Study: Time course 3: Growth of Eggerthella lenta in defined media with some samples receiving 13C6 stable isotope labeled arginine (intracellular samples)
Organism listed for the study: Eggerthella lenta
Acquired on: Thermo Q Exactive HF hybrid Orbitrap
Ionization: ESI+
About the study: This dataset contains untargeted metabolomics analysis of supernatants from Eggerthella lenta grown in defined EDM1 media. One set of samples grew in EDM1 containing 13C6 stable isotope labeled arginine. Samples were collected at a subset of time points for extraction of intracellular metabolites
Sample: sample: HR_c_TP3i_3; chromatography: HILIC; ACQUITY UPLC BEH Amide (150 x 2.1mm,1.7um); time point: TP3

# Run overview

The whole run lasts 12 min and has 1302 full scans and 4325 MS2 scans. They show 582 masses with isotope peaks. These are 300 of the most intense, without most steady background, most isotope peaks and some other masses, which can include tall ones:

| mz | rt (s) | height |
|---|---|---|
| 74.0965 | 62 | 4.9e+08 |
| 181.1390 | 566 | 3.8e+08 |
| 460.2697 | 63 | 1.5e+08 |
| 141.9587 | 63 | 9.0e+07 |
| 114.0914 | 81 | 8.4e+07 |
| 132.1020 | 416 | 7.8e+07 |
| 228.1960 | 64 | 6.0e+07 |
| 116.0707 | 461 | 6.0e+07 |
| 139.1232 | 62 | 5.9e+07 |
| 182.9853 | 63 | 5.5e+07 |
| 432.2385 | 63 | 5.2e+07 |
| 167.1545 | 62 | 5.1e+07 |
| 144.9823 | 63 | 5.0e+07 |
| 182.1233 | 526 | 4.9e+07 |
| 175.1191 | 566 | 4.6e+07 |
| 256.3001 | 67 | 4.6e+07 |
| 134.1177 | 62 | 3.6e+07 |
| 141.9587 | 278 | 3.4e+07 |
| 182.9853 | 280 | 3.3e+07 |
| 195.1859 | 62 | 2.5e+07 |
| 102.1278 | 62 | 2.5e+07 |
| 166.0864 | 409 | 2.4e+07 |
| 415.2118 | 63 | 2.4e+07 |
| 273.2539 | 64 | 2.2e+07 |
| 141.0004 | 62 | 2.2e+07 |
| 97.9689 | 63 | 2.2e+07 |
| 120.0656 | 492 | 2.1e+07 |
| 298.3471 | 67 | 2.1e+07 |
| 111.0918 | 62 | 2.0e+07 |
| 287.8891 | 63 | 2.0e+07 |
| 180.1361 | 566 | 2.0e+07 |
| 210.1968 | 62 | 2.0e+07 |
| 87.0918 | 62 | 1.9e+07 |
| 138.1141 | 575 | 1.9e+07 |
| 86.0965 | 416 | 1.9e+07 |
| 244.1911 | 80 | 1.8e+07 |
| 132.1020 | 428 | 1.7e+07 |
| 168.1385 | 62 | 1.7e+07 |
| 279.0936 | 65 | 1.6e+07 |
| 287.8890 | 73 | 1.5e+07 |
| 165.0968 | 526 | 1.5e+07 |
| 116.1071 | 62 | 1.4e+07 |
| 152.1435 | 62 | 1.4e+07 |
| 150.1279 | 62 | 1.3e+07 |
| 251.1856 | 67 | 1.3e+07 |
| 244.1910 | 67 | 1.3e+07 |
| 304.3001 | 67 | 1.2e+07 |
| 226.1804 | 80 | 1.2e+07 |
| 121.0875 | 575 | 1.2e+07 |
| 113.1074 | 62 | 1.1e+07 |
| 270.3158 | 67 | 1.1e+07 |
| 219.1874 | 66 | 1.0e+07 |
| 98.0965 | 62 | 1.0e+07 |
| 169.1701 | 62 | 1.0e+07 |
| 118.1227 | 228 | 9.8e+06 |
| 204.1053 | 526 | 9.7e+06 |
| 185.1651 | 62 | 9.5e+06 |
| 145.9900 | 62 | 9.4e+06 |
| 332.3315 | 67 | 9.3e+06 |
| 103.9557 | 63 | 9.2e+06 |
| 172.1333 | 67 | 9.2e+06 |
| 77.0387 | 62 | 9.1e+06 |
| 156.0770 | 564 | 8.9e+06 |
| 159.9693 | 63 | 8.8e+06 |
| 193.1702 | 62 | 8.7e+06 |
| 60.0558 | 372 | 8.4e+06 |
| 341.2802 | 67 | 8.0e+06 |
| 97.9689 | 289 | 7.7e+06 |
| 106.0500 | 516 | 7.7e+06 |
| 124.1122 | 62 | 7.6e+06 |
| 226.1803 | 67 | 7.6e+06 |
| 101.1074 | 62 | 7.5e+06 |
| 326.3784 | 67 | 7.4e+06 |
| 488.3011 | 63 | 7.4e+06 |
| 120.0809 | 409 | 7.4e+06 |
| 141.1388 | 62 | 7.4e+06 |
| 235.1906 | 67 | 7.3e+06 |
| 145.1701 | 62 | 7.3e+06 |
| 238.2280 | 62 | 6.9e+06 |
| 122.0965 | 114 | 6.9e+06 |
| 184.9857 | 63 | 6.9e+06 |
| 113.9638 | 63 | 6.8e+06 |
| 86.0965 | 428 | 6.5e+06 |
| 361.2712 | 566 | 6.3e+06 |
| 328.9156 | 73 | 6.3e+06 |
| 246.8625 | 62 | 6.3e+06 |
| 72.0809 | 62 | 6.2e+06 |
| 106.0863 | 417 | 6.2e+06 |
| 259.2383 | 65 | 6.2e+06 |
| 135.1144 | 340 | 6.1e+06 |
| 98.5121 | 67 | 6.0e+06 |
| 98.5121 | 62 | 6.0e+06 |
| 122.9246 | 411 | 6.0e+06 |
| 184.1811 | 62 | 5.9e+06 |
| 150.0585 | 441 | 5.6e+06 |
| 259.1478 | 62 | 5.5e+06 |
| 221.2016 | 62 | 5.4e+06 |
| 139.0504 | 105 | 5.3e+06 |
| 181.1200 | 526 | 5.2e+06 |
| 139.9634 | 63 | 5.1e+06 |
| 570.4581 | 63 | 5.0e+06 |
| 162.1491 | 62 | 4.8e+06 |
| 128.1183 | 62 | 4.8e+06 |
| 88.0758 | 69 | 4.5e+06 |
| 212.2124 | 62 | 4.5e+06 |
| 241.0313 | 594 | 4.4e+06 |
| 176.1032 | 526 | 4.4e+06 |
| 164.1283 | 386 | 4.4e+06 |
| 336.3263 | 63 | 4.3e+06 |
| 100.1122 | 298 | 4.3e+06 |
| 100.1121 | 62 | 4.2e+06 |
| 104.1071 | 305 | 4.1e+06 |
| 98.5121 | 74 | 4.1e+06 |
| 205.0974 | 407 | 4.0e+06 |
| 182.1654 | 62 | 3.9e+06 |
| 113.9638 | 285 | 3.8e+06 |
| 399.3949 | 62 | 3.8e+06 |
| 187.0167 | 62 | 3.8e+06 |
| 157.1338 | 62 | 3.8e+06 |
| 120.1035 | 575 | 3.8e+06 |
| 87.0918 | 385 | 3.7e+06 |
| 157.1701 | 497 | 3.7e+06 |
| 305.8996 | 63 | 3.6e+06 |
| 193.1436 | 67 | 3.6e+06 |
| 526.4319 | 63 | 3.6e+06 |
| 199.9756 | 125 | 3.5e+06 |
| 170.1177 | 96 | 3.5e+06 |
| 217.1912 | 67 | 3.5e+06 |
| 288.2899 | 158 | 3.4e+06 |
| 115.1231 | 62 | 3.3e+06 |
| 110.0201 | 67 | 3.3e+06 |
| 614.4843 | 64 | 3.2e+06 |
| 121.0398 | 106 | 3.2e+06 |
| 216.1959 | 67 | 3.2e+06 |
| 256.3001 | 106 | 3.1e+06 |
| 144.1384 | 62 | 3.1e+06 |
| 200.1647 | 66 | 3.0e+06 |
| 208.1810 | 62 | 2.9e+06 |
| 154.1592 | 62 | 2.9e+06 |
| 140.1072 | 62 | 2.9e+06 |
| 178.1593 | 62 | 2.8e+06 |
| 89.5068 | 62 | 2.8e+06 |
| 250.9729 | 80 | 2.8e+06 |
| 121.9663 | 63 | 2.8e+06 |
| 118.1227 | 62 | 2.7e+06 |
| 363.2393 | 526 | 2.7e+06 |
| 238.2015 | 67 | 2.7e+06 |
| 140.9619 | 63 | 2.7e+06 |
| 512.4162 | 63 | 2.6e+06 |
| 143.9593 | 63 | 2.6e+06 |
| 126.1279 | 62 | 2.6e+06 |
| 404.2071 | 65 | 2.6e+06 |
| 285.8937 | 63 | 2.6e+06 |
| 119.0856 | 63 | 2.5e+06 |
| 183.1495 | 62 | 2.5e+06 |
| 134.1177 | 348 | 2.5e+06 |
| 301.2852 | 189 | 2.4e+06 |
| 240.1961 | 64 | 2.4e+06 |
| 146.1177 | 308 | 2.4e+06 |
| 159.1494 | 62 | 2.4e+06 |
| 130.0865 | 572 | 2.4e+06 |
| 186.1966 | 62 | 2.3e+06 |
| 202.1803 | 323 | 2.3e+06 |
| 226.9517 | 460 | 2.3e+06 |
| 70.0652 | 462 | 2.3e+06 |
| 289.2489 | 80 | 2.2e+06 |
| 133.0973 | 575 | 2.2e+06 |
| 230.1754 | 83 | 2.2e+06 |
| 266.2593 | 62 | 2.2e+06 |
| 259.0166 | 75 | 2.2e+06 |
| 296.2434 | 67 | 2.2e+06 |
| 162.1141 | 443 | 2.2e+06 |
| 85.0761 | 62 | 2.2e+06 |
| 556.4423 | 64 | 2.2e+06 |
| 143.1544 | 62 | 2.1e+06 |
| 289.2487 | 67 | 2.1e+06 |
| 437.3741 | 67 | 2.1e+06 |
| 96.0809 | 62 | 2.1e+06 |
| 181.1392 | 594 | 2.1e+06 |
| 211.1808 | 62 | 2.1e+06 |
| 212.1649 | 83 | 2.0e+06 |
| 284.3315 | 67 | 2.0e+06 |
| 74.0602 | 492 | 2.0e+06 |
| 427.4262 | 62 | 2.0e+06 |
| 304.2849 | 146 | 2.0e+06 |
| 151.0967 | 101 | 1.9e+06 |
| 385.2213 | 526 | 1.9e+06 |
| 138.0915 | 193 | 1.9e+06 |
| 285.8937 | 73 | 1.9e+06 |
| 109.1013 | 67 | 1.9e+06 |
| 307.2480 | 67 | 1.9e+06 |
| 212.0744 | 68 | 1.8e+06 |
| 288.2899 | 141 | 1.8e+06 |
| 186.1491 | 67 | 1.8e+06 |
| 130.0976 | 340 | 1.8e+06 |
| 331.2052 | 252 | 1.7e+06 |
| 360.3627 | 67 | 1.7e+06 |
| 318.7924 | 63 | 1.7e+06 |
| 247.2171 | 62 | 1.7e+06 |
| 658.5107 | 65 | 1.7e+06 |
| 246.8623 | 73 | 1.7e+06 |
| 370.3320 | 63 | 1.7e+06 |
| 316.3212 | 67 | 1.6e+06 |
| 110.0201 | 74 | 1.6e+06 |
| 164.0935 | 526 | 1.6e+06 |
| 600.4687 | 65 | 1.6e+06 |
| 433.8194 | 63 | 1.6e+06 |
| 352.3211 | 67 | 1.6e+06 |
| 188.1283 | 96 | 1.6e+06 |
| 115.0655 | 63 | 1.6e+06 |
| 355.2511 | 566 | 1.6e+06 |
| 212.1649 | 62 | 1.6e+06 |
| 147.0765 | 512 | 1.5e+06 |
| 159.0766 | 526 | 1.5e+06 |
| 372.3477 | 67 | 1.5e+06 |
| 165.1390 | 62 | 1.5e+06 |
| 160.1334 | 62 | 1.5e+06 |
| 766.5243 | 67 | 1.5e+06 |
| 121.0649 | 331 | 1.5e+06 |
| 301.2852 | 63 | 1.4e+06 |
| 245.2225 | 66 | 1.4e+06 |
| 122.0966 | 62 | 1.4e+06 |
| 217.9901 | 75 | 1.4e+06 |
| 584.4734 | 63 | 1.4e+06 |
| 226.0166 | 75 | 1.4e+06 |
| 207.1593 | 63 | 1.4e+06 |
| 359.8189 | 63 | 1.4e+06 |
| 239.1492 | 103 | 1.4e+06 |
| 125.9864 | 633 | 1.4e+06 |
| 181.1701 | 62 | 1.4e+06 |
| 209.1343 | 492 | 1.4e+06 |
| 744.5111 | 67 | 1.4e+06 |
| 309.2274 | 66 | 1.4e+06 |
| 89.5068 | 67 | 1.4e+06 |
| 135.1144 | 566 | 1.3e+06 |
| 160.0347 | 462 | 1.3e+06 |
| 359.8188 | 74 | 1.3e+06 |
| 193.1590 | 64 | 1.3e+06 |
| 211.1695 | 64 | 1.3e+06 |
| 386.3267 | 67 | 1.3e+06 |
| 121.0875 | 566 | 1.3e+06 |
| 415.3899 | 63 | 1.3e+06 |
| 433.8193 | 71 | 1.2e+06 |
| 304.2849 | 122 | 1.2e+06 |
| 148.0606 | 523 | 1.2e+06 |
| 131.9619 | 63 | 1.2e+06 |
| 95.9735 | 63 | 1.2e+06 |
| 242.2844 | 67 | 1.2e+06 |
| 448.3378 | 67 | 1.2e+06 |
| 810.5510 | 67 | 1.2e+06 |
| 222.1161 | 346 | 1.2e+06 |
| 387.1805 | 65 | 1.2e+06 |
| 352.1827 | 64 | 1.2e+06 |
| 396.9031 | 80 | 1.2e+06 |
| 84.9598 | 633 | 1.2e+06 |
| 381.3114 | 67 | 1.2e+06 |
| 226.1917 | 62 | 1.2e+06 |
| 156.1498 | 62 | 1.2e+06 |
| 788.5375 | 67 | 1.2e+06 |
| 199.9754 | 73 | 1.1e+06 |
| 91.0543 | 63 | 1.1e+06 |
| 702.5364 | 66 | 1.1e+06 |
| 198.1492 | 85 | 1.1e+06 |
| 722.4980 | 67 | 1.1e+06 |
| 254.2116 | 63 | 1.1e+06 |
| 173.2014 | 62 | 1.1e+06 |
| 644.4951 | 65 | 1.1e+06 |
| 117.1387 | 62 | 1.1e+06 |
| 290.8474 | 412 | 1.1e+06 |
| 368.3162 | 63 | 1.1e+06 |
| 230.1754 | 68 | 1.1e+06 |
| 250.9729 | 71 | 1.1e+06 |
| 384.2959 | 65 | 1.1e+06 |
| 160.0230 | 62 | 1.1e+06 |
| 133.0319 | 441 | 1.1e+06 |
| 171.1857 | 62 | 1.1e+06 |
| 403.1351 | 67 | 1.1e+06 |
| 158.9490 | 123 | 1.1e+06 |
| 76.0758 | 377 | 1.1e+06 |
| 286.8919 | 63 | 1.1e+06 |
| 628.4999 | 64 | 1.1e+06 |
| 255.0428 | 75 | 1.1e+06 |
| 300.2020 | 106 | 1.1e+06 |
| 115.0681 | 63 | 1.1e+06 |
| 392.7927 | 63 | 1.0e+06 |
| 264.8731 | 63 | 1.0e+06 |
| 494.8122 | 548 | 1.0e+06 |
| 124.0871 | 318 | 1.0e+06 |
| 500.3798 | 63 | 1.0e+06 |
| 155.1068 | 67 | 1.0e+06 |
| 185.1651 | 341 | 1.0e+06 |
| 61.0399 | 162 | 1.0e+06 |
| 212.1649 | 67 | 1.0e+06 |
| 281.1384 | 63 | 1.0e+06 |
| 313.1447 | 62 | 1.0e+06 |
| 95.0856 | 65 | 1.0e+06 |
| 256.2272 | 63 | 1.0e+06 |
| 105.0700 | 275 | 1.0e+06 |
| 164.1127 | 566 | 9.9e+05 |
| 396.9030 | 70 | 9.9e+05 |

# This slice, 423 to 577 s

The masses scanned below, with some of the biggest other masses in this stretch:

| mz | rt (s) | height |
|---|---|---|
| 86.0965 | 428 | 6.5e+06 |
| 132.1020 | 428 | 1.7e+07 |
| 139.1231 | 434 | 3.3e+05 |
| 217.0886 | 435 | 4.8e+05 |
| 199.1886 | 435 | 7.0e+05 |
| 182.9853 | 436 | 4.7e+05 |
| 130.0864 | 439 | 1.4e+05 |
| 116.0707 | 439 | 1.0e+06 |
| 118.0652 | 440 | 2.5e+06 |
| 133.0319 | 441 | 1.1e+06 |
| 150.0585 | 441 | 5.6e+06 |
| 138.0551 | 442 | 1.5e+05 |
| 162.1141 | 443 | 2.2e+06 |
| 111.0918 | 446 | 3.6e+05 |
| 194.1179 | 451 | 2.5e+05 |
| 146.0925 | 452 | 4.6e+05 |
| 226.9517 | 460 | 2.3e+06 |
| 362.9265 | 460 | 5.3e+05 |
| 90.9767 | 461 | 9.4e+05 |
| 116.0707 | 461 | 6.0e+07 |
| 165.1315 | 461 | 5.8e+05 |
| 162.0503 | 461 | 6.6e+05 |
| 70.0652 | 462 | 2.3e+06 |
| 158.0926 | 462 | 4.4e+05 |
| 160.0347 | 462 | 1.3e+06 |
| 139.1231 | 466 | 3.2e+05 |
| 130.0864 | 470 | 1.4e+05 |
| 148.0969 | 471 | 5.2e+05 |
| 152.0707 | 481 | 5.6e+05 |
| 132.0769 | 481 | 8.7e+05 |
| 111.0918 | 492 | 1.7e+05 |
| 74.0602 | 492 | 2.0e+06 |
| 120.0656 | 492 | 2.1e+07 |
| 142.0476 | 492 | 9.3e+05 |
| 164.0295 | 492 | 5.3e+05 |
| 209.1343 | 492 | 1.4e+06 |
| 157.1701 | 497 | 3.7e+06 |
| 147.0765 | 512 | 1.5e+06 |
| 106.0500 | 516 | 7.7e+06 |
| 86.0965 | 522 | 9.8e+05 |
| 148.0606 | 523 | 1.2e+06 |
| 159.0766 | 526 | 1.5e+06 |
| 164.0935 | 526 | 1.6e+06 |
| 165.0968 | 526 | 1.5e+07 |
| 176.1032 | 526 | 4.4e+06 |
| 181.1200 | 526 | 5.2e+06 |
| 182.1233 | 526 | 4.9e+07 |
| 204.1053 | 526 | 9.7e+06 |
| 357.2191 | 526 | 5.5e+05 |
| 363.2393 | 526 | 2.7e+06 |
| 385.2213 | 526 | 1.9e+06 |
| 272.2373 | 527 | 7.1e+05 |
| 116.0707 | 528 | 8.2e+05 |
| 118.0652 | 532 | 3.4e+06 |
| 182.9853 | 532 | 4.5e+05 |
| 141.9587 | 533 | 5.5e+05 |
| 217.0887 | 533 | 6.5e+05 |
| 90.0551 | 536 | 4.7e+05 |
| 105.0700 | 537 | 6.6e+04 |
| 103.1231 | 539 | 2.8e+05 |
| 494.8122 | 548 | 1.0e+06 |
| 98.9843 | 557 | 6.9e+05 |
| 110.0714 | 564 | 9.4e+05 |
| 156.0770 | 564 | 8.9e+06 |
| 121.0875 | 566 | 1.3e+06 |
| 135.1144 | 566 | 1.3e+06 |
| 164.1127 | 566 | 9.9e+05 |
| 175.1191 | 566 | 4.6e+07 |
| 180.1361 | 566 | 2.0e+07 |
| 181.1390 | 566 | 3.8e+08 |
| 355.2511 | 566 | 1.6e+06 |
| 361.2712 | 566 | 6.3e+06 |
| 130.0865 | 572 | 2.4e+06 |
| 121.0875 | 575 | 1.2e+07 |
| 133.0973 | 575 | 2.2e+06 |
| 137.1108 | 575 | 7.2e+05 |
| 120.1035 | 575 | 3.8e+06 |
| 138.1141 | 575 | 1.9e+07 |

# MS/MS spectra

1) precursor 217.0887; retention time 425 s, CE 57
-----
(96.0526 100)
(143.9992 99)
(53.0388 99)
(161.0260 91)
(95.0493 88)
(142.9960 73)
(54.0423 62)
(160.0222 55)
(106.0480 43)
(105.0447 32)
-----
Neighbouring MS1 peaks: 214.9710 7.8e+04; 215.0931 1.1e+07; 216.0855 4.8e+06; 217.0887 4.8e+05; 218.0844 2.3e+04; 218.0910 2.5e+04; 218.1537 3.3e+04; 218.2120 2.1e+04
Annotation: Likely magnesium adduct ion: MgC4H16N3O4Na+. (p = 0.55)

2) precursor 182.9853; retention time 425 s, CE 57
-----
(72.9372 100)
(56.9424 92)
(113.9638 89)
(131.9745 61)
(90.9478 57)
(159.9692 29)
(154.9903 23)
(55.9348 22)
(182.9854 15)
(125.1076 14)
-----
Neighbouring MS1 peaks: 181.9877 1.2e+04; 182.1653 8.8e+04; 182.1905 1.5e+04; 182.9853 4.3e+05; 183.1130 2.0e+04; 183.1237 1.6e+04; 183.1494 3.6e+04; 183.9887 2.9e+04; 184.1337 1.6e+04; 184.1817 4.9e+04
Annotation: Reads as inorganic or metal-containing ion. (p = 0.80)

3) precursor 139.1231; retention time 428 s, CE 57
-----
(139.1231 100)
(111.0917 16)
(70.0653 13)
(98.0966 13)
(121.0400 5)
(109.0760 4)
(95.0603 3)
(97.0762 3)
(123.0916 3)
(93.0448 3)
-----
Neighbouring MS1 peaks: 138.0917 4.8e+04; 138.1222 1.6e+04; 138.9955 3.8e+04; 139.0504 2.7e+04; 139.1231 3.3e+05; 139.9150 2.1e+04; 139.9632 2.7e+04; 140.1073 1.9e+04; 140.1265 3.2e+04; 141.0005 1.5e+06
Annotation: Composition C8H15N2+; not identified further. (p = 1.00).
Fragment ions:
70.0653: C4H8N+ loss of C4H7N
95.0603: C5H7N2+ loss of C3H8
97.0762: C5H9N2+ loss of C3H6
98.0966: C6H12N+ loss of C2H3N
109.0760: C6H9N2+ loss of C2H6
111.0917: C6H11N2+ loss of C2H4
123.0916: C7H11N2+ loss of CH4
139.1231: precursor

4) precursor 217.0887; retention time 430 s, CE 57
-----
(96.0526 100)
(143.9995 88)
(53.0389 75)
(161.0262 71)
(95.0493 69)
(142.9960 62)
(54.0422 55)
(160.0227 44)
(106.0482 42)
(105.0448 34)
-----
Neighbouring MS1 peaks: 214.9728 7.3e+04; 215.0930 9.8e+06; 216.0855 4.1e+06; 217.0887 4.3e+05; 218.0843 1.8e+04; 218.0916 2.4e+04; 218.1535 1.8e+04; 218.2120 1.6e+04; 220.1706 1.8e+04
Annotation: Likely magnesium adduct ion: MgC4H16N3O4Na+. (p = 0.55)

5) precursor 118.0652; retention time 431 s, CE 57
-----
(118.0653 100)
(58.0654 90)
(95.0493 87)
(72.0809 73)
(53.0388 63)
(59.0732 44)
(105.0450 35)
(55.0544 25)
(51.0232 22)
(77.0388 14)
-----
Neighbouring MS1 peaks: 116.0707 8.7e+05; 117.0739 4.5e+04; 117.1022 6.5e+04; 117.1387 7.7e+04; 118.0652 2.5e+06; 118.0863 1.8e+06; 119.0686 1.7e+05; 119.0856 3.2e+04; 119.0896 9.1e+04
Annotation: Composition C8H8N+; not identified further.

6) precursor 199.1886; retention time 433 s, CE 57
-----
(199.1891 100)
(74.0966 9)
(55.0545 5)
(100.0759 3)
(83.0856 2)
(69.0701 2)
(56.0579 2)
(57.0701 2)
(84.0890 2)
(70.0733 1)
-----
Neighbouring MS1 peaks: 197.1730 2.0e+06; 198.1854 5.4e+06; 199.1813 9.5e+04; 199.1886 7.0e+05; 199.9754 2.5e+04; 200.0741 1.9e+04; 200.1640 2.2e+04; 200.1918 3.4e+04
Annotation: Small ions: 74.0966 C4H12N+. No confident formula. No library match.

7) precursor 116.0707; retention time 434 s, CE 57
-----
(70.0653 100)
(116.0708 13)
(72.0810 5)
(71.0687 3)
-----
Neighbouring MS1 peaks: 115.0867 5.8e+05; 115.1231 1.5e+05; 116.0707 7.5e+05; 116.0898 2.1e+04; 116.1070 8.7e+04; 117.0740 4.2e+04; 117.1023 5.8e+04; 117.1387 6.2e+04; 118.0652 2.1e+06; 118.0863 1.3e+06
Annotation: Likely formula C5H9NO2 ([M+H]+, ion C5H10NO2+). (p = 0.72). Likely class: Carboxylic acids and derivatives.
Ranked candidates for C5H9NO2 [M+H]+:
Proline, O=C(O)C1CCCN1 (32%)
something else (68%)
Fragment ions:
70.0653: C4H8N+ loss of CH2O2
72.0810: C4H10N+ loss of CO2
116.0708: precursor

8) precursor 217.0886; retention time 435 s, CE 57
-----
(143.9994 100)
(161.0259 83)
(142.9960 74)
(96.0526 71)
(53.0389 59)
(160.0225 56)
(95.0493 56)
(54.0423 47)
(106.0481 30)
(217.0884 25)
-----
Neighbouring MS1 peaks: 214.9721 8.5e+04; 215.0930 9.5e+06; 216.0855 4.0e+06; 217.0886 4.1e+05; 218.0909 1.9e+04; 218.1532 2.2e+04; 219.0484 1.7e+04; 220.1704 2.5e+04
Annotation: Likely magnesium adduct ion: MgC4H16N3O4Na+. (p = 0.55)

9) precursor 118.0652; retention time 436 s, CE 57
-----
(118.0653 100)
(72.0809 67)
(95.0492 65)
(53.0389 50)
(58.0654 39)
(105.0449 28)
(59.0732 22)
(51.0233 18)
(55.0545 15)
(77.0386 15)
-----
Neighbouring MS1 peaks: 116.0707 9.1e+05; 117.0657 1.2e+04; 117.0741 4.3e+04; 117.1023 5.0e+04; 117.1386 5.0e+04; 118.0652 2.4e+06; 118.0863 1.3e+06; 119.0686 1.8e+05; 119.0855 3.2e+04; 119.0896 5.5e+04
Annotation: Composition C8H8N+; not identified further.

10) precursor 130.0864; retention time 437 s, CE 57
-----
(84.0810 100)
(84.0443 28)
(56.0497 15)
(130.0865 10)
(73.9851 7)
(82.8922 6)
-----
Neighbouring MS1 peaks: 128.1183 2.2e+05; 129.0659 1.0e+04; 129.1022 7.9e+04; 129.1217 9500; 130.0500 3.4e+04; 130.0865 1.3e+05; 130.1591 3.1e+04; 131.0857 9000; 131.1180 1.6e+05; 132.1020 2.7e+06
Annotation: [M+H]+ of C6H11NO2; best candidate, uncertain: Pipecolic acid, O=C(O)C1CCCCN1. (p = 0.69).
Ranked candidates for C6H11NO2 [M+H]+:
Pipecolic acid, O=C(O)C1CCCCN1 (69%)
something else (31%)
Fragment ions:
56.0497: C3H6N+ loss of C3H6O2
84.0443: C4H6NO+ loss of C2H6O
84.0810: C5H10N+ loss of CH2O2
130.0865: precursor

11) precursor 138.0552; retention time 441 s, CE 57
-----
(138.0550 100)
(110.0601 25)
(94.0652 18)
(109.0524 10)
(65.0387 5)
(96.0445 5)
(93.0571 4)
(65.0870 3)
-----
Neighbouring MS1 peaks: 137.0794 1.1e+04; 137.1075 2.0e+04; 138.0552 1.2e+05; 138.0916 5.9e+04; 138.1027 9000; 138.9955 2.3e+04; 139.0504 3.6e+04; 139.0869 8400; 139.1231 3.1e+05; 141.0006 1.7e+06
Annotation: Composition C7H8NO2+; not identified further. (p = 1.00).
Fragment ions:
65.0387: C5H5+ loss of C2H3NO2
93.0571: C6H7N+•
94.0652: C6H8N+ loss of CO2
96.0445: C5H6NO+ loss of C2H2O
109.0524: C6H7NO+•
110.0601: C6H8NO+ loss of CO
138.0550: precursor

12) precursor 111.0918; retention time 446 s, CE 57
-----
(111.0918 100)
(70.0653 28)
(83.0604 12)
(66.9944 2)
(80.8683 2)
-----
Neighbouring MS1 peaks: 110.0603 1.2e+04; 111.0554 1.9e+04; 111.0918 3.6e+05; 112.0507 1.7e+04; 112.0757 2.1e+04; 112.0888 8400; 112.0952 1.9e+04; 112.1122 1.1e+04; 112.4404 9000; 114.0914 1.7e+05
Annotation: Composition C6H11N2+; not identified further. (p = 0.99).
Fragment ions:
70.0653: C4H8N+ loss of C2H3N
83.0604: C4H7N2+ loss of C2H4
111.0918: precursor

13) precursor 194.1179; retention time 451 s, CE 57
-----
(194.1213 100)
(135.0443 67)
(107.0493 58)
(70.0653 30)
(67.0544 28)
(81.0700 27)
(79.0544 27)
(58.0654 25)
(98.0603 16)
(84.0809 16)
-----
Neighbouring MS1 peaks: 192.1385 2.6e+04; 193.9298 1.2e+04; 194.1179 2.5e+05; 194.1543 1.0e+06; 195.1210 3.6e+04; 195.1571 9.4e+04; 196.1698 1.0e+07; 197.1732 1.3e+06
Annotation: Composition C11H16NO2+; not identified further. (p = 0.98).
Fragment ions:
58.0654: C3H8N+
67.0544: C5H7+
70.0653: C4H8N+
79.0544: C6H7+
81.0700: C6H9+
84.0809: C5H10N+
98.0603: C5H8NO+ loss of C6H8O
107.0493: C7H7O+ loss of C4H9NO
135.0443: C8H7O2+ loss of C3H9N

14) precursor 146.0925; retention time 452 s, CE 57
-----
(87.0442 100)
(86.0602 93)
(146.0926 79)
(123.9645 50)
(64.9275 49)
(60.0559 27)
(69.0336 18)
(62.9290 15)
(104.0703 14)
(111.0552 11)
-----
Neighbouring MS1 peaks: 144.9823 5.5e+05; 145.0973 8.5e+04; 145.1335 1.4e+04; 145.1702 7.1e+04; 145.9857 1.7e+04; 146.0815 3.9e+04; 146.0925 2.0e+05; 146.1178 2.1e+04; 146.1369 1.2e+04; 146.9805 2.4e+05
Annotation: Likely formula C5H11N3O2 ([M+H]+, ion C5H12N3O2+). (p = 0.99). Likely class: Carboxylic acids and derivatives.
Fragment ions:
69.0336: C4H5O+ loss of CH7N3O
86.0602: C4H8NO+ loss of CH4N2O
87.0442: C4H7O2+ loss of CH5N3
104.0703: C4H10NO2+ loss of CH2N2
111.0552: C5H7N2O+ loss of H2O + NH3
146.0926: precursor

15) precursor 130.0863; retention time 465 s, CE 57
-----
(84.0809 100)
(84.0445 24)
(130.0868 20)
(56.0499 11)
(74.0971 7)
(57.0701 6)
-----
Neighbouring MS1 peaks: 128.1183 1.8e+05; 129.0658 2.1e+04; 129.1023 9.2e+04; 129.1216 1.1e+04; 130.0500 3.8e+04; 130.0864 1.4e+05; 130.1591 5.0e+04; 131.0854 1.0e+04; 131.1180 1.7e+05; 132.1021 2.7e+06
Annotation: C6H11NO2, seen as [M+H]+. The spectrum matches Pipecolic acid, O=C(O)C1CCCCN1 (MSI level 2). Stereochemistry is not determined. Belongs to Organic acids and derivatives / Carboxylic acids and derivatives.
Fragment ions:
56.0499: C3H6N+ loss of C3H6O2
57.0701: C4H9+ loss of C2H3NO2
74.0971: C4H12N+ loss of C2O2
84.0445: C4H6NO+ loss of C2H6O
84.0809: C5H10N+ tetrahydropyridinium (piperidine type)
130.0868: precursor

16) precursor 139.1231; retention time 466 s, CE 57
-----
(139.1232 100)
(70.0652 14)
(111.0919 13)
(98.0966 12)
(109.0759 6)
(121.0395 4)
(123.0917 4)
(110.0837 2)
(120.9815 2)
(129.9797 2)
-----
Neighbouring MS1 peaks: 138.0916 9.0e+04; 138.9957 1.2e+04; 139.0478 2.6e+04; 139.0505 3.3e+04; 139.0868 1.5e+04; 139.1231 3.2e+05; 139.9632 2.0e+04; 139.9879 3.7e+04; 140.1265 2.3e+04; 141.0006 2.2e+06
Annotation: Composition C8H15N2+; not identified further. (p = 1.00).
Fragment ions:
70.0652: C4H8N+ loss of C4H7N
98.0966: C6H12N+ loss of C2H3N
109.0759: C6H9N2+ loss of C2H6
111.0919: C6H11N2+ loss of C2H4
123.0917: C7H11N2+ loss of CH4
139.1232: precursor

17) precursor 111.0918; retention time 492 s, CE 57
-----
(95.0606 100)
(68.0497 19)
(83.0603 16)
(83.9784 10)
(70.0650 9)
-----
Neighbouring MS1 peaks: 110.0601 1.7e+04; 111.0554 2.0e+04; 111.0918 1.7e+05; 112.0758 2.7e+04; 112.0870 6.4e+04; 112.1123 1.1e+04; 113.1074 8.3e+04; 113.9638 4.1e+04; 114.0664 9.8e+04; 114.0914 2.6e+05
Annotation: Composition C6H11N2+; not identified further. (p = 1.00).
Fragment ions:
68.0497: C4H6N+ loss of C2H5N
70.0650: C4H8N+ loss of C2H3N
83.0603: C4H7N2+ loss of C2H4
95.0606: C5H7N2+ loss of CH4

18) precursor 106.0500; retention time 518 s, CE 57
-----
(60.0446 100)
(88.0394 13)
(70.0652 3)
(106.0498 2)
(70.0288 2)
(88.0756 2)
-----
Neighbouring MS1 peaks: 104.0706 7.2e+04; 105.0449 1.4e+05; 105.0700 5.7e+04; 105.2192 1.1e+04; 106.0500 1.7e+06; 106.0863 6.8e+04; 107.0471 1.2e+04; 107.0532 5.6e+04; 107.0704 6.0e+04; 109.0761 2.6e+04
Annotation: Composition C3H8NO3+; not identified further. (p = 1.00). Likely class: Carboxylic acids and derivatives.
Fragment ions:
60.0446: C2H6NO+ loss of CH2O2
88.0394: C3H6NO2+ loss of H2O
106.0498: precursor

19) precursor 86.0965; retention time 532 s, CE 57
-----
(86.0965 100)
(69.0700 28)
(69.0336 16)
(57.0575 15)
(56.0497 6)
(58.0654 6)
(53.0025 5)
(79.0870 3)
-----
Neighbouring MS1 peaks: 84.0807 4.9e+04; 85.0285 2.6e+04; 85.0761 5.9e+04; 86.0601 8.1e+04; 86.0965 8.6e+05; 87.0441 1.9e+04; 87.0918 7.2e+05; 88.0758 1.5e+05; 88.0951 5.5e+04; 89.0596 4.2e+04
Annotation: Likely formula C5H11N ([M+H]+, ion C5H12N+). (p = 0.79).
Ranked candidates for C5H11N [M+H]+:
pentan-2-imine, CCCC(C)=N (7%)
Piperidine, C1CCNCC1 (7%)
something else (86%)
Fragment ions:
56.0497: C3H6N+ loss of C2H6
58.0654: C3H8N+ loss of C2H4
69.0700: C5H9+ loss of NH3
86.0965: precursor

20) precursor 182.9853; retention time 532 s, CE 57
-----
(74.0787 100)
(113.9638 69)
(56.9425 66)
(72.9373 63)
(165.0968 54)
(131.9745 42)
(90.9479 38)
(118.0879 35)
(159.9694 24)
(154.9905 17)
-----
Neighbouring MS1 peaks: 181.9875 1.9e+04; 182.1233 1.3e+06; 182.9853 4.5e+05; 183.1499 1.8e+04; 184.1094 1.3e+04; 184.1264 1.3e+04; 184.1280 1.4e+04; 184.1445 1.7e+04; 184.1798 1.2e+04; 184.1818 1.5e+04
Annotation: Mass differences fit CO to 154.9905. No confident formula. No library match.

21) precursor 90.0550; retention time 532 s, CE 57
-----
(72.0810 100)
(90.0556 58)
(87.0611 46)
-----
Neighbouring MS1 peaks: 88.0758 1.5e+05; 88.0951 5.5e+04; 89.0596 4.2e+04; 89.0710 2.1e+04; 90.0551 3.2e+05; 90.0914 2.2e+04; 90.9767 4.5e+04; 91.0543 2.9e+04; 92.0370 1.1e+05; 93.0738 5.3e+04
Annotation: Composition C3H8NO2+; not identified further. This scan alone may not settle the call. Some main peaks are unassigned, so the spectrum may be mixed.

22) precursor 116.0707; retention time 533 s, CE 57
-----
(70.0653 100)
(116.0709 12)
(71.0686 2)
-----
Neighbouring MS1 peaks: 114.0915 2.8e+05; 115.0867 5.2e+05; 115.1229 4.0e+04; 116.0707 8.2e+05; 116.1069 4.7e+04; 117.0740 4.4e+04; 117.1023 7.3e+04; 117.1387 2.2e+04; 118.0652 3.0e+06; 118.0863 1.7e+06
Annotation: Likely formula C5H9NO2 ([M+H]+, ion C5H10NO2+). (p = 0.74). Likely class: Carboxylic acids and derivatives.
Ranked candidates for C5H9NO2 [M+H]+:
Proline, O=C(O)C1CCCN1 (32%)
something else (68%)
Fragment ions:
70.0653: C4H8N+ loss of CH2O2
116.0709: precursor

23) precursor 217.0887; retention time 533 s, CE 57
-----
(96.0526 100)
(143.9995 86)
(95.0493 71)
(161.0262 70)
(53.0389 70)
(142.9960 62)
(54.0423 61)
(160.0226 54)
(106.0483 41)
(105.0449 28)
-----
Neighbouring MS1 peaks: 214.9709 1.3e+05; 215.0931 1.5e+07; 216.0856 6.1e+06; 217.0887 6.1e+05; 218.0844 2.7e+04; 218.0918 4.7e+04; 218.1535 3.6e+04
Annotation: Likely magnesium adduct ion: MgC4H16N3O4Na+. (p = 0.55)

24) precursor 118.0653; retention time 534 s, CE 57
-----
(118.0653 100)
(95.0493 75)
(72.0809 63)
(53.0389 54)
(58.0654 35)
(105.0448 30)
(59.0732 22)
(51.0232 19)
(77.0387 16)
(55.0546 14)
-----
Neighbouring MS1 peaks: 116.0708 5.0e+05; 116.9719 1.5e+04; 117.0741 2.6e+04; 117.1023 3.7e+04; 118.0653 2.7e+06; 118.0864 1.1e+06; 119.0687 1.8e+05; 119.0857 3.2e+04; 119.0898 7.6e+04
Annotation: Composition C8H8N+; not identified further.

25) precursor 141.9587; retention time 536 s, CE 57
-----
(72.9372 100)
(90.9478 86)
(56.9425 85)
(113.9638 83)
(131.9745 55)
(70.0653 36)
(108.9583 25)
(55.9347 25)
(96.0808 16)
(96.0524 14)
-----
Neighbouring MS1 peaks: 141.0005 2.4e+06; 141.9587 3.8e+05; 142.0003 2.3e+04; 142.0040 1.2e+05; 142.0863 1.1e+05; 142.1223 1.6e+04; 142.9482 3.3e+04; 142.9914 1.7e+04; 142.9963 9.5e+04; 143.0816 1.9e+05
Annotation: Reads as inorganic or metal-containing ion. (p = 0.80)

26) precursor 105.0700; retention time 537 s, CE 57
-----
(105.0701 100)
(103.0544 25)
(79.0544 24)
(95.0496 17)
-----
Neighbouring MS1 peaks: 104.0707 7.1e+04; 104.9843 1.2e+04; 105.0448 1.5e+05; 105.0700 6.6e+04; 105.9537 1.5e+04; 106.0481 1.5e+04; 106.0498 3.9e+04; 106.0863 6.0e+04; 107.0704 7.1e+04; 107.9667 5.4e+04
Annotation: Composition C8H9+; not identified further. The spectrum may be mixed.

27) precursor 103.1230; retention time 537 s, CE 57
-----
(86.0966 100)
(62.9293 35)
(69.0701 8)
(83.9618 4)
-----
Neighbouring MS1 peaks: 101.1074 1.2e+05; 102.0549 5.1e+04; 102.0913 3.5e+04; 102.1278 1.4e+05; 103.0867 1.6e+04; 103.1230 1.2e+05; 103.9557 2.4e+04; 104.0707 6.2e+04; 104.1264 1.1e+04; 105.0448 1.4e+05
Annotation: Likely formula C5H14N2 ([M+H]+, ion C5H15N2+). (p = 0.96).
Ranked candidates for C5H14N2 [M+H]+:
Cadaverine, NCCCCCN (27%)
something else (73%)
Fragment ions:
86.0966: C5H12N+ loss of NH3

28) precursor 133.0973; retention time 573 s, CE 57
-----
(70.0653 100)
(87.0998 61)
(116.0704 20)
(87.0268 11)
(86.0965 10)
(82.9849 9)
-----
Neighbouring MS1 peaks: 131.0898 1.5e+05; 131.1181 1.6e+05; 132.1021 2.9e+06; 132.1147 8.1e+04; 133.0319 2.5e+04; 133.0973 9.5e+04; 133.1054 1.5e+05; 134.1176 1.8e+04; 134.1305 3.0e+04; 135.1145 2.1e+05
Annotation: Composition C5H13N2O2+; not identified further. (p = 1.00).
Fragment ions:
70.0653: C4H8N+ loss of CH5NO2
116.0704: C5H10NO2+ loss of NH3

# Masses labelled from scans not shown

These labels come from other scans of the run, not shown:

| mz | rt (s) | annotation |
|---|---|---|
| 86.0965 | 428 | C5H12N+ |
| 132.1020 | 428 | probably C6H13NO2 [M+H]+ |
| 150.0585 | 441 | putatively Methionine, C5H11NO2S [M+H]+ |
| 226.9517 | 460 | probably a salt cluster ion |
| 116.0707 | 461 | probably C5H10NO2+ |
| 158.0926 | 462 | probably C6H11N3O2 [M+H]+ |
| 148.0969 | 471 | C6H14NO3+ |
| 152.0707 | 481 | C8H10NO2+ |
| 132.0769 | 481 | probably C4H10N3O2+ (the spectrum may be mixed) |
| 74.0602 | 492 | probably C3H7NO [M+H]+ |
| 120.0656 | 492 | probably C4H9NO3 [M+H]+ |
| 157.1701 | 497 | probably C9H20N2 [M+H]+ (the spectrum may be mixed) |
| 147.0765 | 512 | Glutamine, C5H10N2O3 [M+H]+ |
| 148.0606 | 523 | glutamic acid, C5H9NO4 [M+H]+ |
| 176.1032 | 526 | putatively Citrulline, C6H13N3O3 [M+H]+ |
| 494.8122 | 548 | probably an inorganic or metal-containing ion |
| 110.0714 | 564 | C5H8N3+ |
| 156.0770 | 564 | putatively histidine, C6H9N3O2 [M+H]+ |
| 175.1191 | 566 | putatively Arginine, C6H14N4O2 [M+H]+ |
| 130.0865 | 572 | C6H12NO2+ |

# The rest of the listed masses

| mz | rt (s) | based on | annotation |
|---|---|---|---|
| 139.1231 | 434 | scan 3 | C8H15N2+ |
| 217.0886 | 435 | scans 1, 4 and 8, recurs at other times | probably a magnesium adduct ion (perhaps background, or a peak's tail) |
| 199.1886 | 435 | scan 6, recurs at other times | no label (perhaps background, or a peak's tail) |
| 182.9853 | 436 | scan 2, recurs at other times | probably an inorganic or metal-containing ion (perhaps background, or a peak's tail) |
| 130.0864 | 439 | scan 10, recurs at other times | tentatively Pipecolic acid, C6H11NO2 [M+H]+ (perhaps background, or a peak's tail) |
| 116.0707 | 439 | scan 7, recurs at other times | probably C5H9NO2 [M+H]+ (perhaps background, or a peak's tail) |
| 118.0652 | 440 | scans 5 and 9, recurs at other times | probably C8H8N+ (perhaps background, or a peak's tail) |
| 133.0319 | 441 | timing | probably [M+H-NH3]+ of the molecule that gives 150.0585 (putatively Methionine) |
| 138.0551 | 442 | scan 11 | C7H8NO2+ |
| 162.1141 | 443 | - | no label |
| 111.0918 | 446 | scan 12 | C6H11N2+ |
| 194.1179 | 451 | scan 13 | C11H16NO2+ |
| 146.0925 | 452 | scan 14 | probably C5H11N3O2 [M+H]+ |
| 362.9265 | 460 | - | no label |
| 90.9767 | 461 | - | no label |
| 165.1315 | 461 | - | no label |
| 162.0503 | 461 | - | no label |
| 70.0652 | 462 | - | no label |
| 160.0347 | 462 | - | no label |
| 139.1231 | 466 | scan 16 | C8H15N2+ |
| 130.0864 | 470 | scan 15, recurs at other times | putatively Pipecolic acid, C6H11NO2 [M+H]+ (perhaps background, or a peak's tail) |
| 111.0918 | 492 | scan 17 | C6H11N2+ |
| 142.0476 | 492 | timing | probably [M+Na]+ of the molecule that gives 120.0656 (C4H9NO3) |
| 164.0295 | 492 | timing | probably [M+2Na-H]+ of the molecule that gives 120.0656 (C4H9NO3) |
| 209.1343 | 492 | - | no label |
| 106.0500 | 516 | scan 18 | C3H8NO3+ |
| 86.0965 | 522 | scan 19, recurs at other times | probably C5H11N [M+H]+ (perhaps background, or a peak's tail) |
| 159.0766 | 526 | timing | probably [M+H-NH3]+ of the molecule that gives 176.1032 (putatively Citrulline) |
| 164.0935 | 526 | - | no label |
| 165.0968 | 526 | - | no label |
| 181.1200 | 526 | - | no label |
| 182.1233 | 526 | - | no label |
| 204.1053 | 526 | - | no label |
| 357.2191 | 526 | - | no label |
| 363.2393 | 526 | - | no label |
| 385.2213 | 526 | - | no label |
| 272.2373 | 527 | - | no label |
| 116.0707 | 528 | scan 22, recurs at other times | probably C5H9NO2 [M+H]+ (perhaps background, or a peak's tail) |
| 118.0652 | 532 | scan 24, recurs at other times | probably C8H8N+ (perhaps background, or a peak's tail) |
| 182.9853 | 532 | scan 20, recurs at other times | no label (perhaps background, or a peak's tail) |
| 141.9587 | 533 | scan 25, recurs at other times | probably an inorganic or metal-containing ion (perhaps background, or a peak's tail) |
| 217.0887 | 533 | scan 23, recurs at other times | probably a magnesium adduct ion (perhaps background, or a peak's tail) |
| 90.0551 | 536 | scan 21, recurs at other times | probably C3H8NO2+ (the spectrum may be mixed) (perhaps background, or a peak's tail) |
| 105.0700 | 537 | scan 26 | probably C8H9+ (the spectrum may be mixed) |
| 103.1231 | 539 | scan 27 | probably C5H14N2 [M+H]+ |
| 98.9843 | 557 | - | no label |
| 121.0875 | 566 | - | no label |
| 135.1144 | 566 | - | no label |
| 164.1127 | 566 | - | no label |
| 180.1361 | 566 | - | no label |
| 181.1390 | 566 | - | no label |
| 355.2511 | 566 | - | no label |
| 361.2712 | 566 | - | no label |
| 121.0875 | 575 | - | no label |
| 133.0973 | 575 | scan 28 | C5H13N2O2+ |
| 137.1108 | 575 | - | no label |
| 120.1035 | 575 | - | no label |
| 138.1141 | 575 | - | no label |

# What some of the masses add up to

- At 441 s, 2 masses probably come from one molecule, putatively Methionine (C5H11NO2S): 150.0585 [M+H]+ and 133.0319 [M+H-NH3]+.
- At 492 s, 3 masses probably come from one molecule, C4H9NO3: 120.0656 [M+H]+, 142.0476 [M+Na]+ and 164.0295 [M+2Na-H]+.
- At 526 s, 2 masses probably come from one molecule, putatively Citrulline (C6H13N3O3): 176.1032 [M+H]+ and 159.0766 [M+H-NH3]+.